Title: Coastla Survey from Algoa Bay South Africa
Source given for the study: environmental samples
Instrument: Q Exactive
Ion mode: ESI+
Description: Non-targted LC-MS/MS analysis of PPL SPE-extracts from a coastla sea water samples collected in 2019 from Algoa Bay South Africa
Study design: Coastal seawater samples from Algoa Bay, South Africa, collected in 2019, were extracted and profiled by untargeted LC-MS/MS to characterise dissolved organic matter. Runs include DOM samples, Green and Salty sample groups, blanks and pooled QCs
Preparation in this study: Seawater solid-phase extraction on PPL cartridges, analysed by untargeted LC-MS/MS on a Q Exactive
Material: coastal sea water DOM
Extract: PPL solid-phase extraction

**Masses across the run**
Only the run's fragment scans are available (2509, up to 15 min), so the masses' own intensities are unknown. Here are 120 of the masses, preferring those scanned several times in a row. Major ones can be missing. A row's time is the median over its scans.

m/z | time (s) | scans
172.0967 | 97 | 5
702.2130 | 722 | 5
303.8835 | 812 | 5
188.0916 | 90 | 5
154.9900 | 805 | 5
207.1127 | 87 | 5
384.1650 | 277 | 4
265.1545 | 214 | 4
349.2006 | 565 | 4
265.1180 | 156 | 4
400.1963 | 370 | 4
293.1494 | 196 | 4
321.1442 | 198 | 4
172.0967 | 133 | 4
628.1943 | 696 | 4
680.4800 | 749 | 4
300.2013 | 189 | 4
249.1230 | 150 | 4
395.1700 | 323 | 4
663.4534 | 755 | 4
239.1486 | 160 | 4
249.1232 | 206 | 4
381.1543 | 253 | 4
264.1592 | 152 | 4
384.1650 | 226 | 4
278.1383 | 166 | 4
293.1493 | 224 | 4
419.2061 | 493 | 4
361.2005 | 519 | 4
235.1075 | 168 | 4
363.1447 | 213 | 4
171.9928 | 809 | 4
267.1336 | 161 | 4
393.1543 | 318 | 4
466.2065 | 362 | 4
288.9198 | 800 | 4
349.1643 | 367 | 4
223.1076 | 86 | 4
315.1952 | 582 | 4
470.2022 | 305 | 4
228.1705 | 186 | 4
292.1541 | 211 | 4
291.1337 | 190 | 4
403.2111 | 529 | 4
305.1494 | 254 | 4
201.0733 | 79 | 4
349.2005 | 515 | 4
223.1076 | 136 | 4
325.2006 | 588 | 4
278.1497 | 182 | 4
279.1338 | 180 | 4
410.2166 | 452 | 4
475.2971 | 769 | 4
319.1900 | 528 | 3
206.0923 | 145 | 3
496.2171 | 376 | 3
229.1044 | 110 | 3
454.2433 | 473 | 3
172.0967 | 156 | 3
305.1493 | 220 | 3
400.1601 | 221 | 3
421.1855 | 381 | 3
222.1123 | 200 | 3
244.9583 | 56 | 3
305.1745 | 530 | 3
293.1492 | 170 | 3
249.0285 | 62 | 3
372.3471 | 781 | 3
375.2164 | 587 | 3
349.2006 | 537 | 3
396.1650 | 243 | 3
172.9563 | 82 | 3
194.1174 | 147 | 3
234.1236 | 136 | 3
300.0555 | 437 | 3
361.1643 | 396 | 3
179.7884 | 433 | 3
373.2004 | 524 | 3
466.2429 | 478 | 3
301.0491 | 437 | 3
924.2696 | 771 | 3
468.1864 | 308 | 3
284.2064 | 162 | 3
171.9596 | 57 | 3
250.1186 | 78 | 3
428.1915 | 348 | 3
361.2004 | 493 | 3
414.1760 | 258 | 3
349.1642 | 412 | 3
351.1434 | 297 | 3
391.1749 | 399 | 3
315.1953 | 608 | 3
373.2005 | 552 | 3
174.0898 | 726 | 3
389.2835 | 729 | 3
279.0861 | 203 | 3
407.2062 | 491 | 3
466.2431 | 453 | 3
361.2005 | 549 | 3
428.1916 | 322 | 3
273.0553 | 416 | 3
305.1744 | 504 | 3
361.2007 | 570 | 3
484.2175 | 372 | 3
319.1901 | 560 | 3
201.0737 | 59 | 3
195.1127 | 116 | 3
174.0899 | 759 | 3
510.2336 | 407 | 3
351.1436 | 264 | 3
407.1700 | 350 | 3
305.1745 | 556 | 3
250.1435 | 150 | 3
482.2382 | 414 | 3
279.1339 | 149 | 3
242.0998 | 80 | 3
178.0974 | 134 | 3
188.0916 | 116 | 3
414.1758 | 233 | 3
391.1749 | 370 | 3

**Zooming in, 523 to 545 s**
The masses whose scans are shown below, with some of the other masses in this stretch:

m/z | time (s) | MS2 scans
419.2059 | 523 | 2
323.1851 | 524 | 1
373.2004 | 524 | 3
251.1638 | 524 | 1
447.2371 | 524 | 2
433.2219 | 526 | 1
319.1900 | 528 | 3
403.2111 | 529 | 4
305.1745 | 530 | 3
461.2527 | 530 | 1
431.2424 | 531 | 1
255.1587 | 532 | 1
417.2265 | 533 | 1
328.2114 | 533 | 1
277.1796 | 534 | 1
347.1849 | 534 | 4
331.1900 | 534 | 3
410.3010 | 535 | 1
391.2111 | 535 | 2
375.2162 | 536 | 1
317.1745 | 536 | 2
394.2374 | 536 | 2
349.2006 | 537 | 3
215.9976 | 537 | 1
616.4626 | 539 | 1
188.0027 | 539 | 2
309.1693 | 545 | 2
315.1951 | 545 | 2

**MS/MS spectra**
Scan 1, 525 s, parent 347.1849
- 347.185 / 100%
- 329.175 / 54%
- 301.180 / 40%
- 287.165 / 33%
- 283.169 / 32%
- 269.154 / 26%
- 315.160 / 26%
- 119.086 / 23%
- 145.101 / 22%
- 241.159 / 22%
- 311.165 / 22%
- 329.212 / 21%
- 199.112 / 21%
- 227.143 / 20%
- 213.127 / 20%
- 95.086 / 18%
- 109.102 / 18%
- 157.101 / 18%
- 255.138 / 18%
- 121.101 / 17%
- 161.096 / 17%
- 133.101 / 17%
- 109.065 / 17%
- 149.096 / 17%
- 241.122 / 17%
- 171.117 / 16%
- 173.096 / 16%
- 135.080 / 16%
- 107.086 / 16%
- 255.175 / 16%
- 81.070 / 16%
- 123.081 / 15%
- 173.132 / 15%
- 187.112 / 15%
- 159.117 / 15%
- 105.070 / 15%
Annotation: Ion formula C20H27O5+; adduct and structure open. Estimated probability 1.00.
Assigned peaks:
- 81.070 C6H9+
- 95.086 C7H11+
- 105.070 C8H9+
- 107.086 C8H11+
- 109.065 C7H9O+
- 109.102 C8H13+
- 119.086 C9H11+
- 171.117 C13H15+
- 173.132 C13H17+
- 187.112 C13H15O+
- 199.112 C14H15O+
- 213.127 C15H17O+
- 227.143 C16H19O+
- 241.122 C16H17O2+
- 241.159 C17H21O+
- 255.138 C17H19O2+
- 255.175 C18H23O+
- 269.154 C18H21O2+
- 283.169 C19H23O2+
- 287.165 C18H23O3+
- 301.180 C19H25O3+
- 311.165 C20H23O3+
- 315.160 C19H23O4+
- 329.175 C20H25O4+
- 347.185 precursor

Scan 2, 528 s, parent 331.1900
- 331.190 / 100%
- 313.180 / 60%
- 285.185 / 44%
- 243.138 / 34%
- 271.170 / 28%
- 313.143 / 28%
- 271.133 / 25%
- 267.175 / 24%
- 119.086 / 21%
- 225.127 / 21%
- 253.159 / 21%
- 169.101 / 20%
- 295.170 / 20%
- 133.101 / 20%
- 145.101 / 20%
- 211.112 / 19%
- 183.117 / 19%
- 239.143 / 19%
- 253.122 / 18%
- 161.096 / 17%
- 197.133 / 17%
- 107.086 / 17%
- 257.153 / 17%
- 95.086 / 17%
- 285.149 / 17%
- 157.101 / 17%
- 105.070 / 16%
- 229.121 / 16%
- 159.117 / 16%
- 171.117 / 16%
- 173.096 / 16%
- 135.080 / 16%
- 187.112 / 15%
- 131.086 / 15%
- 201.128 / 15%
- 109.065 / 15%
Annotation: Ion formula C20H27O4+; adduct and structure open. Estimated probability 0.99.
Assigned peaks:
- 95.086 C7H11+
- 105.070 C8H9+
- 107.086 C8H11+
- 109.065 C7H9O+
- 119.086 C9H11+
- 131.086 C10H11+
- 169.101 C13H13+
- 171.117 C13H15+
- 183.117 C14H15+
- 187.112 C13H15O+
- 197.133 C15H17+
- 201.128 C14H17O+
- 211.112 C15H15O+
- 225.127 C16H17O+
- 239.143 C17H19O+
- 243.138 C16H19O2+
- 253.122 C17H17O2+
- 253.159 C18H21O+
- 257.153 C17H21O2+
- 267.175 C19H23O+
- 271.133 C17H19O3+
- 271.170 C18H23O2+
- 285.149 C18H21O3+
- 285.185 C19H25O2+
- 295.170 C20H23O2+
- 313.180 C20H25O3+
- 331.190 precursor

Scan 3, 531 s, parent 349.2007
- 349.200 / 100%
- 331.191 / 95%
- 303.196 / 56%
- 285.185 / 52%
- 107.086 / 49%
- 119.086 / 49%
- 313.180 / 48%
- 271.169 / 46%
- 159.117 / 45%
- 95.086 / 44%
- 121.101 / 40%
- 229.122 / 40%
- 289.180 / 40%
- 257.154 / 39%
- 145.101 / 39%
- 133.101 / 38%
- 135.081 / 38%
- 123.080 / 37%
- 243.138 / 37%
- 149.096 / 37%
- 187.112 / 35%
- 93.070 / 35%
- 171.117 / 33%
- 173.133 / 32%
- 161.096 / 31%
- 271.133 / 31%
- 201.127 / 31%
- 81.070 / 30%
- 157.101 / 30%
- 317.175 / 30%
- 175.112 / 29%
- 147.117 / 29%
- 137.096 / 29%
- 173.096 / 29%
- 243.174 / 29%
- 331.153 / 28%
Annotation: Ion C20H29O5+, likely [M+H]+ of C20H28O5; structure open. Estimated probability 0.72.
Assigned peaks:
- 81.070 C6H9+
- 93.070 C7H9+
- 95.086 C7H11+
- 107.086 C8H11+
- 119.086 C9H11+
- 137.096 C9H13O+
- 147.117 C11H15+
- 171.117 C13H15+
- 173.133 C13H17+
- 175.112 C12H15O+
- 187.112 C13H15O+
- 201.127 C14H17O+
- 229.122 C15H17O2+
- 243.138 C16H19O2+
- 243.174 C17H23O+
- 257.154 C17H21O2+
- 271.133 C17H19O3+
- 271.169 C18H23O2+
- 285.185 C19H25O2+
- 289.180 C18H25O3+
- 303.196 C19H27O3+
- 313.180 C20H25O3+
- 317.175 C19H25O4+
- 331.191 C20H27O4+
- 349.200 precursor

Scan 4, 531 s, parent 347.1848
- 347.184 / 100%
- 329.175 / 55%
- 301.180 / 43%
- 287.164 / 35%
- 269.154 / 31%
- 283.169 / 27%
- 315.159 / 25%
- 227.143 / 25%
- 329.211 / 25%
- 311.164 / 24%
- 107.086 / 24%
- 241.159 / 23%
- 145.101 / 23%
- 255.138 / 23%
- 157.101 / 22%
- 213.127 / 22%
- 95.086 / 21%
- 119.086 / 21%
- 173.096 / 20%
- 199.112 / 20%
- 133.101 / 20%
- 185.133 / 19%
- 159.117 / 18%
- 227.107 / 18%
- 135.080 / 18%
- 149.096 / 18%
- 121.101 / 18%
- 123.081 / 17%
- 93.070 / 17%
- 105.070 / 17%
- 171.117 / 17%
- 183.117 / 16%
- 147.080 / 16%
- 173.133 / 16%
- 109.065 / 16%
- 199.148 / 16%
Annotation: Ion formula C20H27O5+; adduct and structure open. Estimated probability 1.00.
Assigned peaks:
- 93.070 C7H9+
- 95.086 C7H11+
- 105.070 C8H9+
- 107.086 C8H11+
- 109.065 C7H9O+
- 119.086 C9H11+
- 147.080 C10H11O+
- 171.117 C13H15+
- 173.133 C13H17+
- 183.117 C14H15+
- 185.133 C14H17+
- 199.112 C14H15O+
- 199.148 C15H19+
- 213.127 C15H17O+
- 227.107 C15H15O2+
- 227.143 C16H19O+
- 241.159 C17H21O+
- 255.138 C17H19O2+
- 269.154 C18H21O2+
- 283.169 C19H23O2+
- 287.164 C18H23O3+
- 301.180 C19H25O3+
- 311.164 C20H23O3+
- 315.159 C19H23O4+
- 329.175 C20H25O4+
- 347.184 precursor

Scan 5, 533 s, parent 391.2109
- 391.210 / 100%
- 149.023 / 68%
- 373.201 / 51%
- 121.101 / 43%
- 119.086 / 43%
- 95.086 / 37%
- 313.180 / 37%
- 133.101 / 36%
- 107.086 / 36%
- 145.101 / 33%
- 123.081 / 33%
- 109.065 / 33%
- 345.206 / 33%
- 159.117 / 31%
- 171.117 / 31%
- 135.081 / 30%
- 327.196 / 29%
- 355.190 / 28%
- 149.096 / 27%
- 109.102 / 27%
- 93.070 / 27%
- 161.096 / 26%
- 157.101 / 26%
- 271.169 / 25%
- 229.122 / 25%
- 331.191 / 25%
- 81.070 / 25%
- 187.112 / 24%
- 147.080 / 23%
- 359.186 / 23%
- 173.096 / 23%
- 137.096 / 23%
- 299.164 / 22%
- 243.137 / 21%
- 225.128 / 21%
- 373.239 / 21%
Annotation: Ion formula C22H31O6+; adduct and structure open. Estimated probability 1.00.
Assigned peaks:
- 81.070 C6H9+
- 93.070 C7H9+
- 95.086 C7H11+
- 107.086 C8H11+
- 109.065 C7H9O+
- 109.102 C8H13+
- 119.086 C9H11+
- 137.096 C9H13O+
- 147.080 C10H11O+
- 149.023 C8H5O3+
- 171.117 C13H15+
- 187.112 C13H15O+
- 225.128 C16H17O+
- 229.122 C15H17O2+
- 243.137 C16H19O2+
- 271.169 C18H23O2+
- 299.164 C19H23O3+
- 313.180 C20H25O3+
- 327.196 C21H27O3+
- 331.191 C20H27O4+
- 345.206 C21H29O4+
- 355.190 C22H27O4+
- 359.186 C21H27O5+
- 373.201 C22H29O5+
- 391.210 precursor

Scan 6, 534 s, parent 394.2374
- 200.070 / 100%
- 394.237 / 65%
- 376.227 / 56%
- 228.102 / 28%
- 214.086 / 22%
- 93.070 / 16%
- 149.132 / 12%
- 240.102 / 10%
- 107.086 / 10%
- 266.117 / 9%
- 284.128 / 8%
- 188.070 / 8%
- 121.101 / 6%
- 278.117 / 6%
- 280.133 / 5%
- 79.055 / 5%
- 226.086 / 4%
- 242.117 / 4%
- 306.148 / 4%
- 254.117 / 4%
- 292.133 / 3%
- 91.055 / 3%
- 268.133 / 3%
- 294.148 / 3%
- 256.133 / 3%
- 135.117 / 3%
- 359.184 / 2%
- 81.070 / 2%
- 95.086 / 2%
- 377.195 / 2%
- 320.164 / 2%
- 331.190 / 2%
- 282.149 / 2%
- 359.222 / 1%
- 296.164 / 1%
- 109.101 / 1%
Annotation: Ion formula C25H32NO3+; adduct and structure open. Estimated probability 1.00.
Assigned peaks:
- 79.055 C6H7+
- 93.070 C7H9+
- 107.086 C8H11+
- 149.132 C11H17+
- 188.070 C11H10NO2+
- 200.070 C12H10NO2+
- 214.086 C13H12NO2+
- 226.086 C14H12NO2+
- 228.102 C14H14NO2+
- 240.102 C15H14NO2+
- 266.117 C17H16NO2+
- 278.117 C18H16NO2+
- 280.133 C18H18NO2+
- 284.128 C17H18NO3+
- 376.227 C25H30NO2+
- 394.237 precursor

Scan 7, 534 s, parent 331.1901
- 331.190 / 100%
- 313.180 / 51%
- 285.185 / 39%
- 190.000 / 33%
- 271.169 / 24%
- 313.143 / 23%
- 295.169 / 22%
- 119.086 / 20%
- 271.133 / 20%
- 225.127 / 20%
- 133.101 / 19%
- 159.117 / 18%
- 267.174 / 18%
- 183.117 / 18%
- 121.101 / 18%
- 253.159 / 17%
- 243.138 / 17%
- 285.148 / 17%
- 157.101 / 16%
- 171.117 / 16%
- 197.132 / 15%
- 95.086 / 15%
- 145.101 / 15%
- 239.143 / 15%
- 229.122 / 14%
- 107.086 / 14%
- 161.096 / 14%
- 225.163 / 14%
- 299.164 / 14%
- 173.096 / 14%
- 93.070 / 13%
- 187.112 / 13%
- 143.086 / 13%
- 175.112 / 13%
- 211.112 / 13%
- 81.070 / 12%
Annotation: Ion formula C20H27O4+; adduct and structure open. Estimated probability 1.00.
Assigned peaks:
- 81.070 C6H9+
- 93.070 C7H9+
- 95.086 C7H11+
- 107.086 C8H11+
- 119.086 C9H11+
- 143.086 C11H11+
- 171.117 C13H15+
- 175.112 C12H15O+
- 183.117 C14H15+
- 187.112 C13H15O+
- 197.132 C15H17+
- 211.112 C15H15O+
- 225.127 C16H17O+
- 225.163 C17H21+
- 229.122 C15H17O2+
- 239.143 C17H19O+
- 243.138 C16H19O2+
- 253.159 C18H21O+
- 267.174 C19H23O+
- 271.133 C17H19O3+
- 271.169 C18H23O2+
- 285.148 C18H21O3+
- 285.185 C19H25O2+
- 295.169 C20H23O2+
- 299.164 C19H23O3+
- 313.180 C20H25O3+
- 331.190 precursor

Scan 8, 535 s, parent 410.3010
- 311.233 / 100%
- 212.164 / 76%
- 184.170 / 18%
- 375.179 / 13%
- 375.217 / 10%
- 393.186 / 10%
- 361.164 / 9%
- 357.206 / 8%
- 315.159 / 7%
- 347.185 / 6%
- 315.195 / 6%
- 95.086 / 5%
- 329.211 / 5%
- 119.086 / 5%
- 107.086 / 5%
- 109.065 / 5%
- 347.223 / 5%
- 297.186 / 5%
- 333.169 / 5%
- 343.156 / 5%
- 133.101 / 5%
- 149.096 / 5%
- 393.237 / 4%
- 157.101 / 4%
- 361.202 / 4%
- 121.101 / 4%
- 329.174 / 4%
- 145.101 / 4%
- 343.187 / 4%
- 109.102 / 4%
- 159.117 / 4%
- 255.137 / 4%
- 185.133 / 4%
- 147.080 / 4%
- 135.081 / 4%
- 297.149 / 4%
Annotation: Ion formula probably C22H40N3O4+. Estimated probability 0.52.
Assigned peaks:
- 95.086 C7H11+
- 107.086 C8H11+
- 109.065 C7H9O+
- 109.102 C8H13+
- 119.086 C9H11+
- 184.170 C11H22NO+
- 212.164 C12H22NO2+
- 311.233 C17H31N2O3+

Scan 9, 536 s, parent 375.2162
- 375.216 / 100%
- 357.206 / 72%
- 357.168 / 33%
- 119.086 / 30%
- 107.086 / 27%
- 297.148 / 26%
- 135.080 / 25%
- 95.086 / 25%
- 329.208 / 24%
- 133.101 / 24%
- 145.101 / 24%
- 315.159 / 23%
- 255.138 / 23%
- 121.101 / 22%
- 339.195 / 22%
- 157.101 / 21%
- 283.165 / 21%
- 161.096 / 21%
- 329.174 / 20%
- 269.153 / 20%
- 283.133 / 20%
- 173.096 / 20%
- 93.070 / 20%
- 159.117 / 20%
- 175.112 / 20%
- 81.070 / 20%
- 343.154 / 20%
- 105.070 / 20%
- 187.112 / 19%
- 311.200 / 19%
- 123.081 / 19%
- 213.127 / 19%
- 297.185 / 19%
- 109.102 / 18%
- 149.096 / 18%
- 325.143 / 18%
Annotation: Ion C22H31O5+, likely [M+H]+ of C22H30O5; structure open. Estimated probability 0.71.
Assigned peaks:
- 81.070 C6H9+
- 93.070 C7H9+
- 95.086 C7H11+
- 105.070 C8H9+
- 107.086 C8H11+
- 109.102 C8H13+
- 119.086 C9H11+
- 175.112 C12H15O+
- 187.112 C13H15O+
- 213.127 C15H17O+
- 255.138 C17H19O2+
- 269.153 C18H21O2+
- 297.148 C19H21O3+
- 297.185 C20H25O2+
- 311.200 C21H27O2+
- 315.159 C19H23O4+
- 329.174 C20H25O4+
- 339.195 C22H27O3+
- 357.206 C22H29O4+
- 375.216 precursor

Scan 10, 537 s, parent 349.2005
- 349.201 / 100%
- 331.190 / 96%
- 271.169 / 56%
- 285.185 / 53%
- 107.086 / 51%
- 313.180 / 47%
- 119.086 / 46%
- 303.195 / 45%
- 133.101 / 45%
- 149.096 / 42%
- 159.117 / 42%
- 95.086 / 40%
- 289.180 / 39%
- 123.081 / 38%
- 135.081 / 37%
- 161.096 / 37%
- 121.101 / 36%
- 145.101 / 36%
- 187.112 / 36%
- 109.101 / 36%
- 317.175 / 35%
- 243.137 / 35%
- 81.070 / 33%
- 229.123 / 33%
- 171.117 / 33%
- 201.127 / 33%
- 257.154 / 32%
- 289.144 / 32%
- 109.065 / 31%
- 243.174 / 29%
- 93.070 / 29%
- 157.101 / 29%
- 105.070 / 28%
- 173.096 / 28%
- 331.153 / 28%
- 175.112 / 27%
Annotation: Ion C20H29O5+, likely [M+H]+ of C20H28O5; structure open. Estimated probability 0.77.
Assigned peaks:
- 81.070 C6H9+
- 93.070 C7H9+
- 95.086 C7H11+
- 105.070 C8H9+
- 107.086 C8H11+
- 109.065 C7H9O+
- 109.101 C8H13+
- 119.086 C9H11+
- 171.117 C13H15+
- 175.112 C12H15O+
- 187.112 C13H15O+
- 201.127 C14H17O+
- 229.123 C15H17O2+
- 243.137 C16H19O2+
- 243.174 C17H23O+
- 257.154 C17H21O2+
- 271.169 C18H23O2+
- 285.185 C19H25O2+
- 289.144 C17H21O4+
- 289.180 C18H25O3+
- 303.195 C19H27O3+
- 313.180 C20H25O3+
- 317.175 C19H25O4+
- 331.190 C20H27O4+
- 349.201 precursor

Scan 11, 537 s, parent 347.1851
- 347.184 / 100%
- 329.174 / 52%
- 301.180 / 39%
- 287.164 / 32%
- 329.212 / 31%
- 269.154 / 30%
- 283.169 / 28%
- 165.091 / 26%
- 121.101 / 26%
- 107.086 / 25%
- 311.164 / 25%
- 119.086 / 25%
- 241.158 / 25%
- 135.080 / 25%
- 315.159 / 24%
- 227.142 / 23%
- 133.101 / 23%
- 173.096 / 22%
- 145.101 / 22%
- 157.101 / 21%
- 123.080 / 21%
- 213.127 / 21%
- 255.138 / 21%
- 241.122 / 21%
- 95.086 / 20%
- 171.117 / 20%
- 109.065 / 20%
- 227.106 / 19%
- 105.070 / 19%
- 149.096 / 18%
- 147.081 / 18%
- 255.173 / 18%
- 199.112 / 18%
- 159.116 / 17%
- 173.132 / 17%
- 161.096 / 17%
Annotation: Ion formula C20H27O5+; adduct and structure open. Estimated probability 1.00.
Assigned peaks:
- 95.086 C7H11+
- 105.070 C8H9+
- 107.086 C8H11+
- 109.065 C7H9O+
- 119.086 C9H11+
- 147.081 C10H11O+
- 165.091 C10H13O2+
- 171.117 C13H15+
- 173.132 C13H17+
- 199.112 C14H15O+
- 213.127 C15H17O+
- 227.106 C15H15O2+
- 227.142 C16H19O+
- 241.122 C16H17O2+
- 241.158 C17H21O+
- 255.138 C17H19O2+
- 269.154 C18H21O2+
- 283.169 C19H23O2+
- 287.164 C18H23O3+
- 301.180 C19H25O3+
- 311.164 C20H23O3+
- 315.159 C19H23O4+
- 329.174 C20H25O4+
- 347.184 precursor

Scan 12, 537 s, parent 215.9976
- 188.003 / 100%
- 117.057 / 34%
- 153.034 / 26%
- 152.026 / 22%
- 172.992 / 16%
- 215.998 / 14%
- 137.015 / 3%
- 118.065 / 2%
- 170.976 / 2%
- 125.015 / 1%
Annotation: Ion formula C9H8Cl2NO+; adduct and structure open. Estimated probability 0.99.
Assigned peaks:
- 117.057 C8H7N+•
- 152.026 C8H7ClN+
- 153.034 C8H8ClN+•
- 172.992 C8H7Cl2+
- 188.003 C8H8Cl2N+
- 215.998 precursor

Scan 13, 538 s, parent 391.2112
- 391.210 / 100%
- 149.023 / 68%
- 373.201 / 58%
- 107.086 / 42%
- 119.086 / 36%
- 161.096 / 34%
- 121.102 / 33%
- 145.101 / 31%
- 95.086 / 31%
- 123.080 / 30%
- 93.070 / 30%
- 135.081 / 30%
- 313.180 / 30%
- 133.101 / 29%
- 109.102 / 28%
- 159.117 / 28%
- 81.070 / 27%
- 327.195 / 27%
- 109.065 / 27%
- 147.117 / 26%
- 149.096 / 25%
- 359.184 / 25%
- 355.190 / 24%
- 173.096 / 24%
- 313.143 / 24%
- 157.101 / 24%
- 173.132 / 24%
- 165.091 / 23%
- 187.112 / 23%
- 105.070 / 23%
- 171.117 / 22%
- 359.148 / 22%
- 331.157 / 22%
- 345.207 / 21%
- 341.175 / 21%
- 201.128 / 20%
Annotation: Ion formula C22H31O6+; adduct and structure open. Estimated probability 1.00.
Assigned peaks:
- 81.070 C6H9+
- 93.070 C7H9+
- 95.086 C7H11+
- 105.070 C8H9+
- 107.086 C8H11+
- 109.065 C7H9O+
- 109.102 C8H13+
- 119.086 C9H11+
- 147.117 C11H15+
- 149.023 C8H5O3+
- 165.091 C10H13O2+
- 171.117 C13H15+
- 173.132 C13H17+
- 187.112 C13H15O+
- 201.128 C14H17O+
- 313.143 C19H21O4+
- 313.180 C20H25O3+
- 327.195 C21H27O3+
- 341.175 C21H25O4+
- 345.207 C21H29O4+
- 355.190 C22H27O4+
- 373.201 C22H29O5+
- 391.210 precursor

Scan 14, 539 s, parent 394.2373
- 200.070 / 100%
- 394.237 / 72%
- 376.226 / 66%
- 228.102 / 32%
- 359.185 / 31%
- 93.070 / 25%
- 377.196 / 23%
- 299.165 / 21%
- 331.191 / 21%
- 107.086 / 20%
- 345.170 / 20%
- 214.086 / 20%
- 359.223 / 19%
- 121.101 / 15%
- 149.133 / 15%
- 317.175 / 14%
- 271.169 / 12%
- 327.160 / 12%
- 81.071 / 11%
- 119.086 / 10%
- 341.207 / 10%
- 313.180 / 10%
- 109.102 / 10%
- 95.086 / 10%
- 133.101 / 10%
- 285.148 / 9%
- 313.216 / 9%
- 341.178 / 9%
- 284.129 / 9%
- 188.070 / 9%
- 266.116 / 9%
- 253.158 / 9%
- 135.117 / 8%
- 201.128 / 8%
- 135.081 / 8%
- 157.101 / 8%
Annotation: Ion formula probably C25H32NO3+. Estimated probability 0.79.
Assigned peaks:
- 81.071 C6H9+
- 93.070 C7H9+
- 95.086 C7H11+
- 107.086 C8H11+
- 109.102 C8H13+
- 119.086 C9H11+
- 135.117 C10H15+
- 149.133 C11H17+
- 188.070 C11H10NO2+
- 200.070 C12H10NO2+
- 201.128 C14H17O+
- 214.086 C13H12NO2+
- 228.102 C14H14NO2+
- 253.158 C18H21O+
- 271.169 C18H23O2+
- 284.129 C17H18NO3+
- 285.148 C18H21O3+
- 299.165 C19H23O3+
- 313.180 C20H25O3+
- 313.216 C21H29O2+
- 394.237 precursor

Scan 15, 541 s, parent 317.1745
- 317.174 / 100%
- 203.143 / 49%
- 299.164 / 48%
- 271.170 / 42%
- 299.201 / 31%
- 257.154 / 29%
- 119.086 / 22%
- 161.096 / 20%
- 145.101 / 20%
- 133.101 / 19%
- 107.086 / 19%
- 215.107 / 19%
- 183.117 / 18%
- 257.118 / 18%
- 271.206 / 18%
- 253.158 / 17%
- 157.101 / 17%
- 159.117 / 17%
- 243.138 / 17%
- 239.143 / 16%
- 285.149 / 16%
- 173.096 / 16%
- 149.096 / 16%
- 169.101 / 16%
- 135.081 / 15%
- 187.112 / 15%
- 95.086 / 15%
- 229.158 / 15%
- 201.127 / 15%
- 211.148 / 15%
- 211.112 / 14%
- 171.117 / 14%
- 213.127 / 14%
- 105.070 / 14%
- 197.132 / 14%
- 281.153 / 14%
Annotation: Ion formula C19H25O4+; adduct and structure open. This scan alone may not settle the call. Estimated probability 0.98.
Assigned peaks:
- 95.086 C7H11+
- 105.070 C8H9+
- 107.086 C8H11+
- 119.086 C9H11+
- 169.101 C13H13+
- 171.117 C13H15+
- 183.117 C14H15+
- 187.112 C13H15O+
- 197.132 C15H17+
- 201.127 C14H17O+
- 203.143 C14H19O+
- 211.112 C15H15O+
- 211.148 C16H19+
- 213.127 C15H17O+
- 215.107 C14H15O2+
- 229.158 C16H21O+
- 239.143 C17H19O+
- 243.138 C16H19O2+
- 253.158 C18H21O+
- 257.118 C16H17O3+
- 257.154 C17H21O2+
- 271.170 C18H23O2+
- 281.153 C19H21O2+
- 285.149 C18H21O3+
- 299.164 C19H23O3+
- 317.174 precursor

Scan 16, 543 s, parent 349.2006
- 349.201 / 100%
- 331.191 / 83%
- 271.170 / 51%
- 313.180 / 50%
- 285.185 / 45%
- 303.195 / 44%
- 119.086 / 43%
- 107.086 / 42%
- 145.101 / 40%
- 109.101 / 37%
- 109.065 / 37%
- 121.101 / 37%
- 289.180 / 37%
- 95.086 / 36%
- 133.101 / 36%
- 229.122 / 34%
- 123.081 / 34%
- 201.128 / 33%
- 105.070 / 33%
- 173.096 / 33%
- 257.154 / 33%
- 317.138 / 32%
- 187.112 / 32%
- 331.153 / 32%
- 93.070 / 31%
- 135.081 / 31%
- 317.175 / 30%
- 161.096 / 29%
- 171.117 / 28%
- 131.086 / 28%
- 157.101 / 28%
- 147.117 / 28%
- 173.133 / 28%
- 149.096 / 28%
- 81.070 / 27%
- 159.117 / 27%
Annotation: Ion C20H29O5+, likely [M+H]+ of C20H28O5; structure open. Estimated probability 0.88.
Assigned peaks:
- 81.070 C6H9+
- 93.070 C7H9+
- 95.086 C7H11+
- 105.070 C8H9+
- 107.086 C8H11+
- 109.065 C7H9O+
- 109.101 C8H13+
- 119.086 C9H11+
- 131.086 C10H11+
- 147.117 C11H15+
- 171.117 C13H15+
- 173.133 C13H17+
- 187.112 C13H15O+
- 201.128 C14H17O+
- 229.122 C15H17O2+
- 257.154 C17H21O2+
- 271.170 C18H23O2+
- 285.185 C19H25O2+
- 289.180 C18H25O3+
- 303.195 C19H27O3+
- 313.180 C20H25O3+
- 317.175 C19H25O4+
- 331.191 C20H27O4+
- 349.201 precursor

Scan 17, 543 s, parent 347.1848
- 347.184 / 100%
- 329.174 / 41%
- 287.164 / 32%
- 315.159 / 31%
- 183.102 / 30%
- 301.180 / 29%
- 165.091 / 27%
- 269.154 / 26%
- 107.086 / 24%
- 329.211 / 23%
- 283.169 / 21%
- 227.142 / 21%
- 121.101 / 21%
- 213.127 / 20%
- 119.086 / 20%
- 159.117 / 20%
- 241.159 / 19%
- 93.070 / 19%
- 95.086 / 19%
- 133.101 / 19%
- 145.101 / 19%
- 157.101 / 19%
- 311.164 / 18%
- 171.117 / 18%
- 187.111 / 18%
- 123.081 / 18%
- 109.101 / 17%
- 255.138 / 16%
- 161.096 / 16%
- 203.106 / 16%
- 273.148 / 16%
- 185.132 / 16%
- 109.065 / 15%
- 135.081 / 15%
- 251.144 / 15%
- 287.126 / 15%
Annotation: Ion formula C20H27O5+; adduct and structure open. Estimated probability 1.00.
Assigned peaks:
- 93.070 C7H9+
- 95.086 C7H11+
- 107.086 C8H11+
- 109.065 C7H9O+
- 109.101 C8H13+
- 119.086 C9H11+
- 165.091 C10H13O2+
- 171.117 C13H15+
- 183.102 C10H15O3+
- 185.132 C14H17+
- 187.111 C13H15O+
- 203.106 C13H15O2+
- 213.127 C15H17O+
- 227.142 C16H19O+
- 241.159 C17H21O+
- 251.144 C18H19O+
- 255.138 C17H19O2+
- 269.154 C18H21O2+
- 273.148 C17H21O3+
- 283.169 C19H23O2+
- 287.164 C18H23O3+
- 301.180 C19H25O3+
- 311.164 C20H23O3+
- 315.159 C19H23O4+
- 329.174 C20H25O4+
- 347.184 precursor

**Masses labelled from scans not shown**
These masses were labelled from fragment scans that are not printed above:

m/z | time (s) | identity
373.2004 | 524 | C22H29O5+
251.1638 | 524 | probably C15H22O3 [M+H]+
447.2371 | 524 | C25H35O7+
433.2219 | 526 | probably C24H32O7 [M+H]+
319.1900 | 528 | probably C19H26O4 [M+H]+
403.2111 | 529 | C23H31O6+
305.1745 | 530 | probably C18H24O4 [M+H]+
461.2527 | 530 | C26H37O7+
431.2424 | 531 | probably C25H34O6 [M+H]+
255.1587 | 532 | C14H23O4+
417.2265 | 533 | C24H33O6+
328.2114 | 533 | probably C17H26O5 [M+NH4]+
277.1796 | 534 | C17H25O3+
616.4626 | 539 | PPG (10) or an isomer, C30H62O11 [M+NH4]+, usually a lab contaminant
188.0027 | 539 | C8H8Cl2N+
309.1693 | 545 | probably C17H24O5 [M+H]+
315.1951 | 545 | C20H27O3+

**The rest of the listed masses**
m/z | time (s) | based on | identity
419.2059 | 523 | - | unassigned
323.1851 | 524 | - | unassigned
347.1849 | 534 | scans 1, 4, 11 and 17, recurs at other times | C20H27O5+ (perhaps background, or a peak's tail)
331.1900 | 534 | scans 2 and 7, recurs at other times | C20H27O4+ (perhaps background, or a peak's tail)
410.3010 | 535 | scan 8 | tentatively C22H40N3O4+
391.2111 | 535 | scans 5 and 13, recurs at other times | C22H31O6+ (perhaps background, or a peak's tail)
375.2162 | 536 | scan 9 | probably C22H30O5 [M+H]+
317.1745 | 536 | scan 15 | probably C19H25O4+
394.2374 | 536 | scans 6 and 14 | C25H32NO3+
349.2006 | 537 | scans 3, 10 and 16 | probably C20H28O5 [M+H]+
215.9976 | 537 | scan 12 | C9H8Cl2NO+